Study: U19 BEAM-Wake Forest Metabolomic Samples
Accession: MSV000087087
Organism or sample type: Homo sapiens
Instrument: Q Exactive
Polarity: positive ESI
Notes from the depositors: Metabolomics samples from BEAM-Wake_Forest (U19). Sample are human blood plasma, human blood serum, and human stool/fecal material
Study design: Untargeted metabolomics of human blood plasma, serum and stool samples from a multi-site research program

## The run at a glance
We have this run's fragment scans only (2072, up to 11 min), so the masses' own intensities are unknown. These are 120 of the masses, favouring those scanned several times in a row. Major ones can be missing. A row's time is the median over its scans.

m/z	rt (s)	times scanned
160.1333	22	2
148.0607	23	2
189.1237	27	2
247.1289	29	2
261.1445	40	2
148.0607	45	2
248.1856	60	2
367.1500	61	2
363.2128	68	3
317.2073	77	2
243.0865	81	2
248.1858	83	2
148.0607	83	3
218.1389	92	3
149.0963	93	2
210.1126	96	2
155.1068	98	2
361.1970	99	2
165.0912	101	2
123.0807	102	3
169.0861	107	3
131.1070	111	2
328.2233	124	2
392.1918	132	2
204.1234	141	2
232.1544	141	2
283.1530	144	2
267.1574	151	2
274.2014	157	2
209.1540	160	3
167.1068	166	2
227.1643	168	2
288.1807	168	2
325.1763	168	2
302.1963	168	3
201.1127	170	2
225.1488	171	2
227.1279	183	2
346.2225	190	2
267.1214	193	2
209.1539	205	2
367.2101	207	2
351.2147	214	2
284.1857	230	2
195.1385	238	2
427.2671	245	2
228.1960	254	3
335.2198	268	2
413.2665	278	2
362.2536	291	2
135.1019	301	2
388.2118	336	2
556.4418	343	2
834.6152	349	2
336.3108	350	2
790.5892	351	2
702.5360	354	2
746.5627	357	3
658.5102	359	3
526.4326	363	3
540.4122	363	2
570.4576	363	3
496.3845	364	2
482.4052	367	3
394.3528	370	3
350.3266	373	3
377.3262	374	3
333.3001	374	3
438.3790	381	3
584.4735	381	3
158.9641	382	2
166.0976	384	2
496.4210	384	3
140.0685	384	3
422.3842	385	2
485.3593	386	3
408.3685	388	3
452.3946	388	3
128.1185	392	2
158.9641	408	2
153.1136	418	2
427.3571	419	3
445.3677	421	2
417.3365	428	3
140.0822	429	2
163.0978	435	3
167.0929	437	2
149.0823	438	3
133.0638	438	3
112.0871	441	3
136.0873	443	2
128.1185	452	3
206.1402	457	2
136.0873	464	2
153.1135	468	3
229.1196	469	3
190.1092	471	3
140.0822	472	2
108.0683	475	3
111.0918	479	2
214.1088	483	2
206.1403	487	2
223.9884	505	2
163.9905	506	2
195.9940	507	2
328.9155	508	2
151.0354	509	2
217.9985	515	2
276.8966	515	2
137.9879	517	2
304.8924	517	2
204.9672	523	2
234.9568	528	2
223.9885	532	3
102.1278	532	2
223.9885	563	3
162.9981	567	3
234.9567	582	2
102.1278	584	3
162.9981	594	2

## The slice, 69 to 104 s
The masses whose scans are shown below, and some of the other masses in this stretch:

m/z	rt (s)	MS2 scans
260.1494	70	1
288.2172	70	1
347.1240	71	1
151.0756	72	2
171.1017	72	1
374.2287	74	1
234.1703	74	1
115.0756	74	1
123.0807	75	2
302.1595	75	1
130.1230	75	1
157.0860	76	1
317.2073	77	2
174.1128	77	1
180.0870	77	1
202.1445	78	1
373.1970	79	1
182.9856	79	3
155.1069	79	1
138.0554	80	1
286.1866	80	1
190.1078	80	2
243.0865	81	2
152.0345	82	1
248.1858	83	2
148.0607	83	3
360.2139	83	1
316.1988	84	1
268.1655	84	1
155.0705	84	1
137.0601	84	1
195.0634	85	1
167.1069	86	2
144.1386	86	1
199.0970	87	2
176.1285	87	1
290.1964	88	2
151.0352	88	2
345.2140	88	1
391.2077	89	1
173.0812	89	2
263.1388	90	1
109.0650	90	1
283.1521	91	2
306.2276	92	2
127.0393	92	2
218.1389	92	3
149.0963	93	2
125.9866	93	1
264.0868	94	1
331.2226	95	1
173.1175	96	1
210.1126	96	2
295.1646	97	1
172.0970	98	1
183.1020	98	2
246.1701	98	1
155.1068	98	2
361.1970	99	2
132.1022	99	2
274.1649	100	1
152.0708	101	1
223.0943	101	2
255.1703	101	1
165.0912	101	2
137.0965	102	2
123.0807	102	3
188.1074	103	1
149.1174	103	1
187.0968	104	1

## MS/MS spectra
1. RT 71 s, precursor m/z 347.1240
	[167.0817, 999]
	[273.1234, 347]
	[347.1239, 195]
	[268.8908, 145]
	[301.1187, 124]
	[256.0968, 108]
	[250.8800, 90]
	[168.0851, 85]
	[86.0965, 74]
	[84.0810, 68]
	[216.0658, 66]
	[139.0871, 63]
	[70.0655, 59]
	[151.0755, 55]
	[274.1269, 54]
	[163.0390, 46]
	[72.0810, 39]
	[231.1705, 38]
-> C17H19N2O6+; most likely C17H18N2O6 as [M+H]+. No structure assigned.
Peaks: 347.1239: C17H19N2O6+ precursor; 301.1187: C16H17N2O4+ loss of CH2O2; 273.1234: C15H17N2O3+ loss of C2H2O3; 256.0968: C15H14NO3+ loss of C2H5NO3; 216.0658: C12H10NO3+ loss of C5H9NO3; 167.0817: C8H11N2O2+ loss of C9H8O4; 163.0390: C9H7O3+ loss of C8H12N2O3; 151.0755: C9H11O2+ loss of C8H8N2O4; 139.0871: C7H11N2O+; 86.0965: C5H12N+; 84.0810: C5H10N+; 70.0655: C4H8N+

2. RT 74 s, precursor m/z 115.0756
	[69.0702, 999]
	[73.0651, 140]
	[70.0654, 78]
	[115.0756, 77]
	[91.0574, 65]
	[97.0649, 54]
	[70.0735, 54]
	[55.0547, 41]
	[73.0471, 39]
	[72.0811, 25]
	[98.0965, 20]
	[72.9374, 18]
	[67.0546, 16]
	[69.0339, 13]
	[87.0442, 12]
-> C6H11O2+; most likely C6H10O2 as [M+H]+. No structure assigned.
Structure candidates for C6H10O2 [M+H]+, most likely first: Caprolactone, O=C1CCCCCO1 (0.31); 5-Hexanolide, CC1CCCC(=O)O1 (0.05); Gamma-Caprolactone, CCC1CCC(=O)O1 (0.04); not listed (0.60)
Peaks: 115.0756: C6H11O2+ precursor; 97.0649: C6H9O+ loss of H2O; 73.0651: C4H9O+ loss of C2H2O; 69.0702: C5H9+ loss of CH2O2; 55.0547: C4H7+ loss of C2H4O2

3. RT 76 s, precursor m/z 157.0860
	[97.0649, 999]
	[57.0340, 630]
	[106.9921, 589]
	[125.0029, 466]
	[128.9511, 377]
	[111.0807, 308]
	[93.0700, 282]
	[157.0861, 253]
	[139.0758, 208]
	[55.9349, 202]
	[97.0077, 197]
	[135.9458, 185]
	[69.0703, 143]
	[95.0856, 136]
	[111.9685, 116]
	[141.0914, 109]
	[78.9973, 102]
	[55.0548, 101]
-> C8H13O3+; most likely C8H12O3 as [M+H]+. No structure assigned.
Peaks: 157.0861: C8H13O3+ precursor; 139.0758: C8H11O2+ loss of H2O; 111.0807: C7H11O+ loss of CH2O2; 97.0649: C6H9O+ loss of C2H4O2; 95.0856: C7H11+ loss of CH2O3; 93.0700: C7H9+ loss of CH2O2 + H2O; 69.0703: C5H9+ loss of C3H4O3; 57.0340: C3H5O+ loss of C5H8O2; 55.0548: C4H7+ loss of C4H6O3

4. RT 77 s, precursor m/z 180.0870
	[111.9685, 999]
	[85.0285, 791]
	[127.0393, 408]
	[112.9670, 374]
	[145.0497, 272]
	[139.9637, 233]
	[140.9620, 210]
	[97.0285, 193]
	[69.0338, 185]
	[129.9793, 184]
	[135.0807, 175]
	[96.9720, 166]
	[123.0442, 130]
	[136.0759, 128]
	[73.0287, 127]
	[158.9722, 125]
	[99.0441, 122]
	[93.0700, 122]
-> C6H14NO5+; most likely C6H10O5 as [M+NH4]+. No structure assigned. Much of the strong signal is not assigned to this ion.

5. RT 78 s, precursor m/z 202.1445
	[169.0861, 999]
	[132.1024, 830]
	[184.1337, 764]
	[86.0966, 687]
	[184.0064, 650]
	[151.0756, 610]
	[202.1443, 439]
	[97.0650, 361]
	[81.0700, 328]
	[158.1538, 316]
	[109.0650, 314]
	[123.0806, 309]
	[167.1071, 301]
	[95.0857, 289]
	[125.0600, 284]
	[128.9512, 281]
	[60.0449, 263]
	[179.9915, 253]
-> Tentative composition C10H20NO3+. This scan alone may not settle the call.
Peaks: 202.1443: C10H20NO3+ precursor; 184.1337: C10H18NO2+ loss of H2O; 167.1071: C10H15O2+ loss of H2O + NH3; 158.1538: C9H20NO+ loss of CO2; 125.0600: C7H9O2+; 123.0806: C8H11O+; 109.0650: C7H9O+; 97.0650: C6H9O+ loss of C4H11NO2; 95.0857: C7H11+ loss of C3H9NO3; 81.0700: C6H9+ loss of C4H11NO3

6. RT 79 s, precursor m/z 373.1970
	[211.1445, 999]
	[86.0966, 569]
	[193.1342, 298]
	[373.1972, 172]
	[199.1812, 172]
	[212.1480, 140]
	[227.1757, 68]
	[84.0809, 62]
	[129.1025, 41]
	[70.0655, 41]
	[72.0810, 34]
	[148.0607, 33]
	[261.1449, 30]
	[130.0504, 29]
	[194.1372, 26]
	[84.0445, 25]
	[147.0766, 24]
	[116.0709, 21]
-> Tentative composition C17H29N2O7+.
Peaks: 373.1972: C17H29N2O7+ precursor; 227.1757: C12H23N2O2+ loss of C5H6O5; 211.1445: C11H19N2O2+ loss of C6H10O5; 199.1812: C11H23N2O+ loss of C6H6O6; 193.1342: C11H17N2O+ loss of C6H12O6; 129.1025: C6H13N2O+; 86.0966: C5H12N+; 84.0809: C5H10N+; 70.0655: C4H8N+

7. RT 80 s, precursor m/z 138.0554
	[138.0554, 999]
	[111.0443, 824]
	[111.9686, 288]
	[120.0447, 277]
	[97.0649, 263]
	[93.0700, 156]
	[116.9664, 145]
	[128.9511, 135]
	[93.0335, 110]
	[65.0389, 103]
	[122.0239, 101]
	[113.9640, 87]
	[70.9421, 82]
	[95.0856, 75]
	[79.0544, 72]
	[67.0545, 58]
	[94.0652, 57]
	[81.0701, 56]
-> Tentative composition C7H8NO2+.
Peaks: 138.0554: C7H8NO2+ precursor; 122.0239: C6H4NO2+ loss of CH4; 120.0447: C7H6NO+ loss of H2O; 111.0443: C6H7O2+ loss of HCN; 94.0652: C6H8N+ loss of CO2; 93.0335: C6H5O+ loss of CH3NO; 79.0544: C6H7+ loss of CHNO2; 67.0545: C5H7+ loss of C2HNO2; 65.0389: C5H5+ loss of C2H3NO2

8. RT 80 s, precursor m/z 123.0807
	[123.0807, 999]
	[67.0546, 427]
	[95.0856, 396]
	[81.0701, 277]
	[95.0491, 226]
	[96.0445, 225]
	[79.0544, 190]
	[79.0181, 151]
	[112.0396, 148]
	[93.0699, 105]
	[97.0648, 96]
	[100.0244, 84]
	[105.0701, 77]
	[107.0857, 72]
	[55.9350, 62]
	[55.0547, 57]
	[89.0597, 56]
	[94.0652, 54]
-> C8H11O+; most likely C8H10O as [M+H]+. No structure assigned.
Peaks: 123.0807: C8H11O+ precursor; 105.0701: C8H9+ loss of H2O; 97.0648: C6H9O+ loss of C2H2; 95.0856: C7H11+ loss of CO; 95.0491: C6H7O+ loss of C2H4; 93.0699: C7H9+ loss of CH2O; 81.0701: C6H9+ loss of C2H2O; 79.0544: C6H7+ loss of C2H4O; 79.0181: C5H3O+ loss of C3H8; 67.0546: C5H7+ loss of C3H4O; 55.0547: C4H7+ loss of C4H4O

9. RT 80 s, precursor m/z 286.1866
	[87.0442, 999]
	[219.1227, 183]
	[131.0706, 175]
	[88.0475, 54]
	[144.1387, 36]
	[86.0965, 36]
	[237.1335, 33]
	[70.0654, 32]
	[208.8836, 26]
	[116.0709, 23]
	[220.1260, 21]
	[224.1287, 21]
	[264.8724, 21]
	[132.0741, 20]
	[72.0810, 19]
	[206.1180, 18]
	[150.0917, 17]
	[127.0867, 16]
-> Tentative composition C11H28NO7+.
Structure candidates for C11H24O7 [M+NH4]+, most likely first: COC(O)COCCOCCOCCOCCO (0.15); not listed (0.85)
Peaks: 219.1227: C10H19O5+; 131.0706: C6H11O3+; 87.0442: C4H7O2+

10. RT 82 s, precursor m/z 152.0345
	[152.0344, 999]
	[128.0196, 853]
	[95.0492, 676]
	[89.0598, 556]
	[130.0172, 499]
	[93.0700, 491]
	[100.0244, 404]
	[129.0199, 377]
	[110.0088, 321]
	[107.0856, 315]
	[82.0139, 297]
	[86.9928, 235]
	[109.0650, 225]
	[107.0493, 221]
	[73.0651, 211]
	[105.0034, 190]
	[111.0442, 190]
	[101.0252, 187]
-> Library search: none. No formula scored well. Small ions: 89.0598 C4H9O2+, 73.0651 C4H9O+. Often a marker: 89.0598 (polyethylene glycol unit); isomers are possible.

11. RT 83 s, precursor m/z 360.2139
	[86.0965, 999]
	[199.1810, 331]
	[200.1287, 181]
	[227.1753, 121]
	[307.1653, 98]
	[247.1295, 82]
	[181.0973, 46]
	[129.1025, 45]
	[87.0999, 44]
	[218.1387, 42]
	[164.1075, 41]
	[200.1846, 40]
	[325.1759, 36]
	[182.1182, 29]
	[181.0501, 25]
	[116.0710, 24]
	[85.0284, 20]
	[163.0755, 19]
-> Tentatively Leu-Leu-Asp, CC(C)CC(N)C(=O)NC(CC(C)C)C(=O)NC(CC(=O)O)C(=O)O or a related isomer (C16H29N3O6, [M+H]+).
Structure candidates for C16H29N3O6 [M+H]+, most likely first: Leu-Leu-Asp, CC(C)CC(N)C(=O)NC(CC(C)C)C(=O)NC(CC(=O)O)C(=O)O (0.30); Leu-Ile-Asp, CCC(C)C(NC(=O)C(N)CC(C)C)C(=O)NC(CC(=O)O)C(=O)O (0.07); Ile-Leu-Asp, CCC(C)C(N)C(=O)NC(CC(C)C)C(=O)NC(CC(=O)O)C(=O)O (0.05); Ile-Ile-Asp, CCC(C)C(N)C(=O)NC(C(=O)NC(CC(=O)O)C(=O)O)C(C)CC (0.05); not listed (0.53)
Peaks: 307.1653: C16H23N2O4+ loss of 2 H2O + NH3; 247.1295: C10H19N2O5+ loss of C6H11NO; 227.1753: C12H23N2O2+ loss of C4H7NO4; 218.1387: C10H20NO4+ loss of C6H10N2O2; 200.1287: C10H18NO3+ loss of C6H12N2O3; 199.1810: C11H23N2O+ loss of C5H7NO5; 181.0973: C9H13N2O2+ loss of C7H17NO4; 164.1075: C10H14NO+ loss of C6H16N2O5; 129.1025: C6H13N2O+; 86.0965: C5H12N+

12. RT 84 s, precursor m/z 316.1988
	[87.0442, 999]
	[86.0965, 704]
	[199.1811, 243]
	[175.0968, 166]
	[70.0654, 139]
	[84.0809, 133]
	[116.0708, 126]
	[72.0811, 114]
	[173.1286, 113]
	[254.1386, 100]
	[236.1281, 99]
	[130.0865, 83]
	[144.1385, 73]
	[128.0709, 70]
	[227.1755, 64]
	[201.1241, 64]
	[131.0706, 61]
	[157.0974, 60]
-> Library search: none. Ranked ion formulas (unconfirmed): C13H26N5O4+ 0.10. Small ions: 173.1286 C8H17N2O2+, 157.0974 C7H13N2O2+, 144.1385 C8H18NO+, 130.0865 C6H12NO2+, 128.0709 C6H10NO2+, 116.0708 C5H10NO2+, 87.0442 C4H7O2+, 86.0965 C5H12N+, 84.0809 C5H10N+, 72.0811 C4H10N+, 70.0654 C4H8N+. Often a marker: 86.0965 (leucine or isoleucine immonium); isomers are possible.

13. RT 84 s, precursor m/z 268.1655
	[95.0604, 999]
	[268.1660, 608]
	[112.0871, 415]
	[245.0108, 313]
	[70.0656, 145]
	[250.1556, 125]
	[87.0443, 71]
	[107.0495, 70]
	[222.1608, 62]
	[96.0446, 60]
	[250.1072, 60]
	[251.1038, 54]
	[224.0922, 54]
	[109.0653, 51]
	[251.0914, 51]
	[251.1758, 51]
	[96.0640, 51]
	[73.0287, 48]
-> C13H22N3O3+; most likely C13H21N3O3 as [M+H]+. No structure assigned.
Structure candidates for C13H21N3O3 [M+H]+, most likely first: O=C(O)CCCCCCC(=O)NCCc1cnc[nH]1 (in silico) (0.10); not listed (0.90)
Peaks: 268.1660: C13H22N3O3+ precursor; 250.1556: C13H20N3O2+ loss of H2O; 222.1608: C12H20N3O+ loss of CH2O2; 112.0871: C5H10N3+ loss of C8H12O3; 109.0653: C7H9O+ loss of C6H13N3O2; 107.0495: C7H7O+ loss of C6H15N3O2; 96.0446: C5H6NO+ loss of C8H16N2O2; 95.0604: C5H7N2+ loss of C8H15NO3; 87.0443: C4H7O2+ loss of C9H15N3O; 73.0287: C3H5O2+ loss of C10H17N3O; 70.0656: C4H8N+ loss of C9H14N2O3

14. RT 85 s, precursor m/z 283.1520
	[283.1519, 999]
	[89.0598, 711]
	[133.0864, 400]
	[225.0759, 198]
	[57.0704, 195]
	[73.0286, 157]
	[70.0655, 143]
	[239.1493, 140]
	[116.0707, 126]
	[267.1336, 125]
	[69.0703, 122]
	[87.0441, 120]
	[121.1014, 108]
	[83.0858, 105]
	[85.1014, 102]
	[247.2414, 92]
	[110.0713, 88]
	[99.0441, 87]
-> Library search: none. No formula scored well. Small ions: 133.0864 C6H13O3+, 121.1014 C9H13+, 116.0707 C5H10NO2+, 110.0713 C5H8N3+, 99.0441 C5H7O2+, 89.0598 C4H9O2+, 87.0441 C4H7O2+, 85.1014 C6H13+, 83.0858 C6H11+, 73.0286 C3H5O2+, 70.0655 C4H8N+, 69.0703 C5H9+, 57.0704 C4H9+. Often a marker: 133.0864 (polyethylene glycol unit), 89.0598 (polyethylene glycol unit), 70.0655 (proline immonium); isomers are possible.

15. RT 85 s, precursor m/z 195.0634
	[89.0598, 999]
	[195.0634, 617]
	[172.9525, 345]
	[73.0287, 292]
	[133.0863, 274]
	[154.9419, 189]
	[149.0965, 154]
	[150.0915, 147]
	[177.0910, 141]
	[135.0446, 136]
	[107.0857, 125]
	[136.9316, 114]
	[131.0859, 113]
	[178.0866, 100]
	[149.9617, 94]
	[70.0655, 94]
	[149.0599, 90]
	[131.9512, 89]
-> Tentative composition C8H12NaO4+. Another ion of the same compound would help confirm this.

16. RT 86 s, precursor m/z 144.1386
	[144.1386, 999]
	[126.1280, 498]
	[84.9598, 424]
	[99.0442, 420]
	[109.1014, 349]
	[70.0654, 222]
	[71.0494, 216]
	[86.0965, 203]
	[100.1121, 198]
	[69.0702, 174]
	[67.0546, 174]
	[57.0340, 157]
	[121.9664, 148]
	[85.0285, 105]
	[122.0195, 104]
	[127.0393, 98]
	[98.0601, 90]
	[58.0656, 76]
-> C8H18NO+; most likely C8H17NO as [M+H]+. No structure assigned.
Peaks: 144.1386: C8H18NO+ precursor; 126.1280: C8H16N+ loss of H2O; 109.1014: C8H13+ loss of H2O + NH3; 100.1121: C6H14N+ loss of C2H4O; 86.0965: C5H12N+ loss of C3H6O; 71.0494: C4H7O+ loss of C4H11N; 70.0654: C4H8N+ loss of C4H10O; 69.0702: C5H9+ loss of C3H9NO; 67.0546: C5H7+; 58.0656: C3H8N+ loss of C5H10O; 57.0340: C3H5O+ loss of C5H13N

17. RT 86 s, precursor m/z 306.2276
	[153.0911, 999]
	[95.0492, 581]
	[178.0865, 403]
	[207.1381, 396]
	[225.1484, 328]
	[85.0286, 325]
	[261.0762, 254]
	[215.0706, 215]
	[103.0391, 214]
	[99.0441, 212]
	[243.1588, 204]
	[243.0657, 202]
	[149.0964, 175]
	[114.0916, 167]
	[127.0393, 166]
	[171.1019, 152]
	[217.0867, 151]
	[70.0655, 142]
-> Tentative composition C15H32NO5+. This scan alone may not settle the call.
Peaks: 243.1588: C13H23O4+; 225.1484: C13H21O3+; 207.1381: C13H19O2+; 153.0911: C9H13O2+; 149.0964: C10H13O+; 127.0393: C6H7O3+; 103.0391: C4H7O3+; 99.0441: C5H7O2+; 95.0492: C6H7O+; 85.0286: C4H5O2+

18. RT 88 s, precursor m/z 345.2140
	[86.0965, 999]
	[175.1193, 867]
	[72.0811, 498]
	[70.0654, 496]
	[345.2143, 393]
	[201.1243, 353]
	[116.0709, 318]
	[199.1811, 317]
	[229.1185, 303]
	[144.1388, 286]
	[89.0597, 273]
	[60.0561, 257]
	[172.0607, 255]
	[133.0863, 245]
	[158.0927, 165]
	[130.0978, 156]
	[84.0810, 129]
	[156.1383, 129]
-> Tentative composition C15H29N4O5+. This scan alone may not settle the call.
Peaks: 345.2143: C15H29N4O5+ precursor; 229.1185: C10H17N2O4+ loss of C5H12N2O; 201.1243: C9H17N2O3+ loss of C6H12N2O2; 199.1811: C11H23N2O+ loss of C4H6N2O4; 175.1193: C6H15N4O2+ loss of C9H14O3; 172.0607: C7H10NO4+ loss of C8H19N3O; 158.0927: C6H12N3O2+ loss of C9H17NO3; 156.1383: C9H18NO+ loss of C6H11N3O4; 144.1388: C8H18NO+; 133.0863: C6H13O3+; 130.0978: C5H12N3O+; 116.0709: C5H10NO2+; 89.0597: C4H9O2+; 86.0965: C5H12N+; 84.0810: C5H10N+; 72.0811: C4H10N+; 70.0654: C4H8N+

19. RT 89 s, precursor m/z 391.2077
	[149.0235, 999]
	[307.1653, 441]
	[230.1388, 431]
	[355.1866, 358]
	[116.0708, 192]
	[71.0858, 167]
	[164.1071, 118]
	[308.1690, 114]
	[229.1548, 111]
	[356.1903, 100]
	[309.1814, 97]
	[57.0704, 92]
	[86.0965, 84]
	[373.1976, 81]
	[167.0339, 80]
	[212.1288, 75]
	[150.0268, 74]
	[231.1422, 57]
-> C17H31N2O8+; most likely C17H30N2O8 as [M+H]+. No structure assigned. Likely class: Carboxylic acids and derivatives. This scan alone may not settle the call.
Structure candidates for C17H30N2O8 [M+H]+, most likely first: CC(C)CC(NCC(=O)C(O)C(O)C(O)CO)C(=O)N1CCCC1C(=O)O (in silico) (0.13); not listed (0.87)
Peaks: 373.1976: C17H29N2O7+ loss of H2O; 355.1866: C17H27N2O6+ loss of 2 H2O; 309.1814: C16H25N2O4+; 307.1653: C16H23N2O4+; 230.1388: C11H20NO4+ loss of C6H11NO4; 229.1548: C11H21N2O3+ loss of C6H10O5; 212.1288: C11H18NO3+ loss of C6H13NO5; 167.0339: C8H7O4+; 164.1071: C10H14NO+; 149.0235: C8H5O3+; 116.0708: C5H10NO2+; 86.0965: C5H12N+; 71.0858: C5H11+; 57.0704: C4H9+

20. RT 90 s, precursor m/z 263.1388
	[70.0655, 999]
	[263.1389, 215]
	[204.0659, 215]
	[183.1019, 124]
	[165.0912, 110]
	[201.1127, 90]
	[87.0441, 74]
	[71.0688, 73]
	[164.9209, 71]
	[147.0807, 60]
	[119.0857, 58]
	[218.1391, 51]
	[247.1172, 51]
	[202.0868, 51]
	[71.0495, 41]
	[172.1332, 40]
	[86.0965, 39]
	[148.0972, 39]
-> Tentatively Prolylyphenylalanine, O=C(O)C(Cc1ccccc1)NC(=O)C1CCCN1 or a related isomer (C14H18N2O3, [M+H]+). This scan alone may not settle the call.
Structure candidates for C14H18N2O3 [M+H]+, most likely first: Prolylyphenylalanine, O=C(O)C(Cc1ccccc1)NC(=O)C1CCCN1 (0.27); not listed (0.73)
Peaks: 263.1389: C14H19N2O3+ precursor; 204.0659: C11H10NO3+ loss of C3H9N; 202.0868: C12H12NO2+ loss of C2H7NO; 183.1019: C10H15O3+ loss of C4H4N2; 165.0912: C10H13O2+ loss of C4H6N2O; 147.0807: C10H11O+ loss of C4H8N2O2; 119.0857: C9H11+ loss of C5H8N2O3; 87.0441: C4H7O2+ loss of C10H12N2O; 71.0495: C4H7O+ loss of C10H12N2O2; 70.0655: C4H8N+ loss of C10H11NO3

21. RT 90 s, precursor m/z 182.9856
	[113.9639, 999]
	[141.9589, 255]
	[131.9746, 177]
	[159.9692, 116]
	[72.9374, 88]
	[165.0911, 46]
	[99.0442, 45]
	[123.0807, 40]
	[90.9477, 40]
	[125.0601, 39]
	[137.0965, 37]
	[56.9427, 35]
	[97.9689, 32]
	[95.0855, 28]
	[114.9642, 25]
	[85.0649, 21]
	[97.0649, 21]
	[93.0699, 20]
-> Likely inorganic or metal-containing ion.

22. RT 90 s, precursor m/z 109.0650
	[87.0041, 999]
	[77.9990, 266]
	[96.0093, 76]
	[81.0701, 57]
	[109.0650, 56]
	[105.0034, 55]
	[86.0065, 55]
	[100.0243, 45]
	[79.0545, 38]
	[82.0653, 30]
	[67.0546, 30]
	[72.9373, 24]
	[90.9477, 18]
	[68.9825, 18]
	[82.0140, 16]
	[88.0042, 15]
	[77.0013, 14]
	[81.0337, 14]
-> Composition C7H9O+; not identified further. Another ion of the same compound would help confirm this. Much of the strong signal is not assigned to this ion.

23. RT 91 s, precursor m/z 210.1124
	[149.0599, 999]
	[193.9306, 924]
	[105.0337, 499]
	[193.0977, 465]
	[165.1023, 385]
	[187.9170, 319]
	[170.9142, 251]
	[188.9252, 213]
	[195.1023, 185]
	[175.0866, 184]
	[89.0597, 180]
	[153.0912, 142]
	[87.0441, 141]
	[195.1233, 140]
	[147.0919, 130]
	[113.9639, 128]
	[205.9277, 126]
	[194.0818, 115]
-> Tentative composition C11H16NO3+. Much of the strong signal is not assigned to this ion.

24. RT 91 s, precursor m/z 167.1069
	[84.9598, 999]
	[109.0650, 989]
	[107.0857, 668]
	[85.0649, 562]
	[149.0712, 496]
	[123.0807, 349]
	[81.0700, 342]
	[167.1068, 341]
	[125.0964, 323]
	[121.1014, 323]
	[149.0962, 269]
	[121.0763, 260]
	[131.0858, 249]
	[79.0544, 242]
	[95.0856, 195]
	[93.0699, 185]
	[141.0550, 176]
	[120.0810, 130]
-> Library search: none. No formula scored well. Precursor loses H2O to 149.0962, C2H2O to 125.0964, CH2O2 to 121.1014, C2H4O2 to 107.0857. Small ions: 149.0962 C10H13O+, 125.0964 C8H13O+, 123.0807 C8H11O+, 121.1014 C9H13+, 121.0763 C7H9N2+, 120.0810 C8H10N+, 109.0650 C7H9O+, 107.0857 C8H11+, 95.0856 C7H11+, 93.0699 C7H9+, 85.0649 C5H9O+, 81.0700 C6H9+, 79.0544 C6H7+.

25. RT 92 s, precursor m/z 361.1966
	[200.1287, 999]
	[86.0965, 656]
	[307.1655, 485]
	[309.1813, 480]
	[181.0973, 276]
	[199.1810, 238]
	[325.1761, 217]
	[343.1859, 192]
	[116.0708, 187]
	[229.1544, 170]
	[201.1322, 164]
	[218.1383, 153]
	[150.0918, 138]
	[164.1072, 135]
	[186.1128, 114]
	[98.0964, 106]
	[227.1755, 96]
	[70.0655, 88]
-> C16H29N2O7+; most likely C16H28N2O7 as [M+H]+. No structure assigned.
Peaks: 343.1859: C16H27N2O6+ loss of H2O; 325.1761: C16H25N2O5+ loss of 2 H2O; 307.1655: C16H23N2O4+ loss of 3 H2O; 229.1544: C11H21N2O3+ loss of C5H8O4; 227.1755: C12H23N2O2+ loss of C4H6O5; 218.1383: C10H20NO4+ loss of C6H9NO3; 200.1287: C10H18NO3+ loss of C6H11NO4; 199.1810: C11H23N2O+ loss of C5H6O6; 186.1128: C9H16NO3+ loss of C7H13NO4; 181.0973: C9H13N2O2+ loss of C7H16O5; 164.1072: C10H14NO+ loss of C6H15NO6; 150.0918: C9H12NO+; 116.0708: C5H10NO2+; 98.0964: C6H12N+; 86.0965: C5H12N+; 70.0655: C4H8N+

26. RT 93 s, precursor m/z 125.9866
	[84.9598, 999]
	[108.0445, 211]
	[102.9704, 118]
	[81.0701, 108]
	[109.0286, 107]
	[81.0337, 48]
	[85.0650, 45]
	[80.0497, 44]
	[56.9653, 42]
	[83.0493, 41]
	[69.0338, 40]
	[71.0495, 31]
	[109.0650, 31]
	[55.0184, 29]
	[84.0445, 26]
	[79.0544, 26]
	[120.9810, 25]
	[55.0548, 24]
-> Likely calcium adduct ion: CaC3H4NO2+.

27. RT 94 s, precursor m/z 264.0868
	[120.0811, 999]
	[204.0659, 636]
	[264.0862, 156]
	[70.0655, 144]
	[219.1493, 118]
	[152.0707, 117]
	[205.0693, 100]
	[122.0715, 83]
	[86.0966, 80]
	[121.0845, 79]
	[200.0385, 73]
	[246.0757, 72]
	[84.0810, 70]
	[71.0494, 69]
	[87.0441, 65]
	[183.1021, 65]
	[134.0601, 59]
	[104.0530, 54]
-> Tentative composition C13H14NO5+.
Structure candidates for C13H13NO5 [M+H]+, most likely first: O=C(O)C=CC(=O)NC(Cc1ccccc1)C(=O)O (0.11); not listed (0.89)
Peaks: 264.0862: C13H14NO5+ precursor; 246.0757: C13H12NO4+ loss of H2O; 204.0659: C11H10NO3+ loss of C2H4O2; 152.0707: C8H10NO2+ loss of C5H4O3; 134.0601: C8H8NO+ loss of C5H6O4; 120.0811: C8H10N+ loss of C5H4O5; 87.0441: C4H7O2+ loss of C9H7NO3; 84.0810: C5H10N+ loss of C8H4O5; 71.0494: C4H7O+ loss of C9H7NO4; 70.0655: C4H8N+ loss of C9H6O5

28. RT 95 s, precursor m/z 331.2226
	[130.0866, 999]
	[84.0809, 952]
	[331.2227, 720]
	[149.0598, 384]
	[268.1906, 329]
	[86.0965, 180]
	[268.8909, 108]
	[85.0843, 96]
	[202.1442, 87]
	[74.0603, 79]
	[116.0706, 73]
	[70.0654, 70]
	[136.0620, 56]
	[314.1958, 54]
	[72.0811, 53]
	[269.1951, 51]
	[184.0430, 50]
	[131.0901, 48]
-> C16H31N2O5+; most likely C16H30N2O5 as [M+H]+. No structure assigned. Likely class: Carboxylic acids and derivatives.
Structure candidates for C16H30N2O5 [M+H]+, most likely first: NC(CCCCNC(=O)CCCCCCCCC(=O)O)C(=O)O (in silico) (0.12); NCCCCC(NC(=O)CCCCCCCCC(=O)O)C(=O)O (in silico) (0.07); not listed (0.81)
Peaks: 331.2227: C16H31N2O5+ precursor; 314.1958: C16H28NO5+ loss of NH3; 268.1906: C15H26NO3+ loss of CH5NO2; 202.1442: C10H20NO3+ loss of C6H11NO2; 149.0598: C9H9O2+; 130.0866: C6H12NO2+; 116.0706: C5H10NO2+; 86.0965: C5H12N+; 84.0809: C5H10N+; 74.0603: C3H8NO+; 72.0811: C4H10N+; 70.0654: C4H8N+

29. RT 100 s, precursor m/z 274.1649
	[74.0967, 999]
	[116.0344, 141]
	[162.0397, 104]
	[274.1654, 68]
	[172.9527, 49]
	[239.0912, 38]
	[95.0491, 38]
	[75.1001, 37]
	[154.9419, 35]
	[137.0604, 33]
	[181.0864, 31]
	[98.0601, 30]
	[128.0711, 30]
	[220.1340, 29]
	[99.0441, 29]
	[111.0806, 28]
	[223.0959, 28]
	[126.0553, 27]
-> Composition C13H24NO5+; not identified further.
Peaks: 274.1654: C13H24NO5+ precursor; 162.0397: C5H8NO5+ loss of C8H16; 116.0344: C4H6NO3+ loss of C9H18O2; 74.0967: C4H12N+

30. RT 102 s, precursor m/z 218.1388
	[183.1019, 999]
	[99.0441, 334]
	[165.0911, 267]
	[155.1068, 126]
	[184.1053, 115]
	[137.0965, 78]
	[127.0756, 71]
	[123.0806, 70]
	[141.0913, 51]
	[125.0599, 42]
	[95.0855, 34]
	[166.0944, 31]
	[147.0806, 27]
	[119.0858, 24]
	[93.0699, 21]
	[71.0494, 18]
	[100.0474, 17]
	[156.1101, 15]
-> C10H20NO4+; most likely C10H16O4 as [M+NH4]+. No structure assigned.
Structure candidates for C10H16O4 [M+NH4]+, most likely first: 6,9-dioxo-decanoic acid, CC(=O)CCC(=O)CCCCC(=O)O (0.18); not listed (0.82)
Peaks: 183.1019: C10H15O3+ loss of H2O + NH3; 165.0911: C10H13O2+ loss of 2 H2O + NH3; 155.1068: C9H15O2+ loss of CH5NO2; 141.0913: C8H13O2+ loss of C2H7NO2; 137.0965: C9H13O+; 127.0756: C7H11O2+ loss of C3H9NO2; 125.0599: C7H9O2+; 123.0806: C8H11O+; 99.0441: C5H7O2+ loss of C5H13NO2

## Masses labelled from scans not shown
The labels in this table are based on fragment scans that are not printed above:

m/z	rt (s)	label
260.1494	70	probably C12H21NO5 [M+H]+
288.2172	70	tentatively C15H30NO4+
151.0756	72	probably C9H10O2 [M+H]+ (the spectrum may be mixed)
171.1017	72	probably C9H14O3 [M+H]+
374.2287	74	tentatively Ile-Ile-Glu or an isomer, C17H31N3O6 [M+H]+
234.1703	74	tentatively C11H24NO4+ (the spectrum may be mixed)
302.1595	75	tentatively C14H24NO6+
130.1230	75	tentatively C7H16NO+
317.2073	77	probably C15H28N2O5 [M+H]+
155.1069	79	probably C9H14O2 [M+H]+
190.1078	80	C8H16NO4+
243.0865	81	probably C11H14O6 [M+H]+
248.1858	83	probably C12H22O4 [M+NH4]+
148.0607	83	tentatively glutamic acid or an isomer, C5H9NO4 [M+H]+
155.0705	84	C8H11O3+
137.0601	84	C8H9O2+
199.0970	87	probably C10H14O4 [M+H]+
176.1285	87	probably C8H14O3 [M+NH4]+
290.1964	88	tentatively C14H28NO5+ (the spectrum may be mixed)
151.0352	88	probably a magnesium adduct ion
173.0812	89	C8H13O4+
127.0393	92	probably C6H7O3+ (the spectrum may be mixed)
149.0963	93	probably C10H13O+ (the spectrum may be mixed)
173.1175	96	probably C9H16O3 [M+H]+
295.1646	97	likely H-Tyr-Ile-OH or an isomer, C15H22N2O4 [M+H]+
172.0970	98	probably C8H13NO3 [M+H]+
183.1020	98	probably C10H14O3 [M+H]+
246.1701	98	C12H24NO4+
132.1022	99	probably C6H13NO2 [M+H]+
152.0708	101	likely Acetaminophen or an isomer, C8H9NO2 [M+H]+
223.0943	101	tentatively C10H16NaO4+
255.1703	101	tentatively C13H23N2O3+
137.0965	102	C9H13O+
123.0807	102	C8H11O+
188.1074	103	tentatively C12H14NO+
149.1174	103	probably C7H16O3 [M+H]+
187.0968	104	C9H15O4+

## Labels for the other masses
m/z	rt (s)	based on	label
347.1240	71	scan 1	probably C17H18N2O6 [M+H]+
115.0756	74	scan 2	probably C6H10O2 [M+H]+
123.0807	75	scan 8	probably C8H10O [M+H]+
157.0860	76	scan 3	probably C8H12O3 [M+H]+
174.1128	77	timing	probably [M+NH4]+ of the molecule that gives 157.0860 (C8H12O3)
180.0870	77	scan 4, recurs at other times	probably C6H10O5 [M+NH4]+ (the spectrum may be mixed) (perhaps background, or a peak's tail)
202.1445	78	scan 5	tentatively C10H20NO3+
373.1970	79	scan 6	tentatively C17H29N2O7+
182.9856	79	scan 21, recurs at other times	probably an inorganic or metal-containing ion (perhaps background, or a peak's tail)
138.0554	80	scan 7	tentatively C7H8NO2+
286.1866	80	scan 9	tentatively C11H28NO7+
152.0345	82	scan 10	unknown
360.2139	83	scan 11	tentatively Leu-Leu-Asp or an isomer, C16H29N3O6 [M+H]+
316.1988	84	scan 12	unknown
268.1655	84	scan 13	probably C13H21N3O3 [M+H]+
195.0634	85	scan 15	tentatively C8H12NaO4+
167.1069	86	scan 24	unknown
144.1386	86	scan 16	probably C8H17NO [M+H]+
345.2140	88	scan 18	tentatively C15H29N4O5+
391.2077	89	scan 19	probably C17H30N2O8 [M+H]+
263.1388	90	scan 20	tentatively Prolylyphenylalanine or an isomer, C14H18N2O3 [M+H]+
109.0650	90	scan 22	probably C7H9O+ (the spectrum may be mixed)
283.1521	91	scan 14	unknown
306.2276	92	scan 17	tentatively C15H32NO5+
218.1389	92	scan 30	probably C10H16O4 [M+NH4]+
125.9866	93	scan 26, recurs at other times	probably a calcium adduct ion (perhaps background, or a peak's tail)
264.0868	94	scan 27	tentatively C13H14NO5+
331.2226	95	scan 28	probably C16H30N2O5 [M+H]+
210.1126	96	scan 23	tentatively C11H16NO3+ (the spectrum may be mixed)
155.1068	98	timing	probably [M+H-H2O]+ of the molecule that gives 173.1175 (C9H16O3)
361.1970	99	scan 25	probably C16H28N2O7 [M+H]+
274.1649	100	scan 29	C13H24NO5+
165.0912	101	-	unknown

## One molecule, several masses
- At 76 s, 2 masses probably come from one molecule, C8H12O3: 157.0860 [M+H]+ and 174.1128 [M+NH4]+.
- At 96 s, 2 masses probably come from one molecule, C9H16O3: 173.1175 [M+H]+ and 155.1068 [M+H-H2O]+.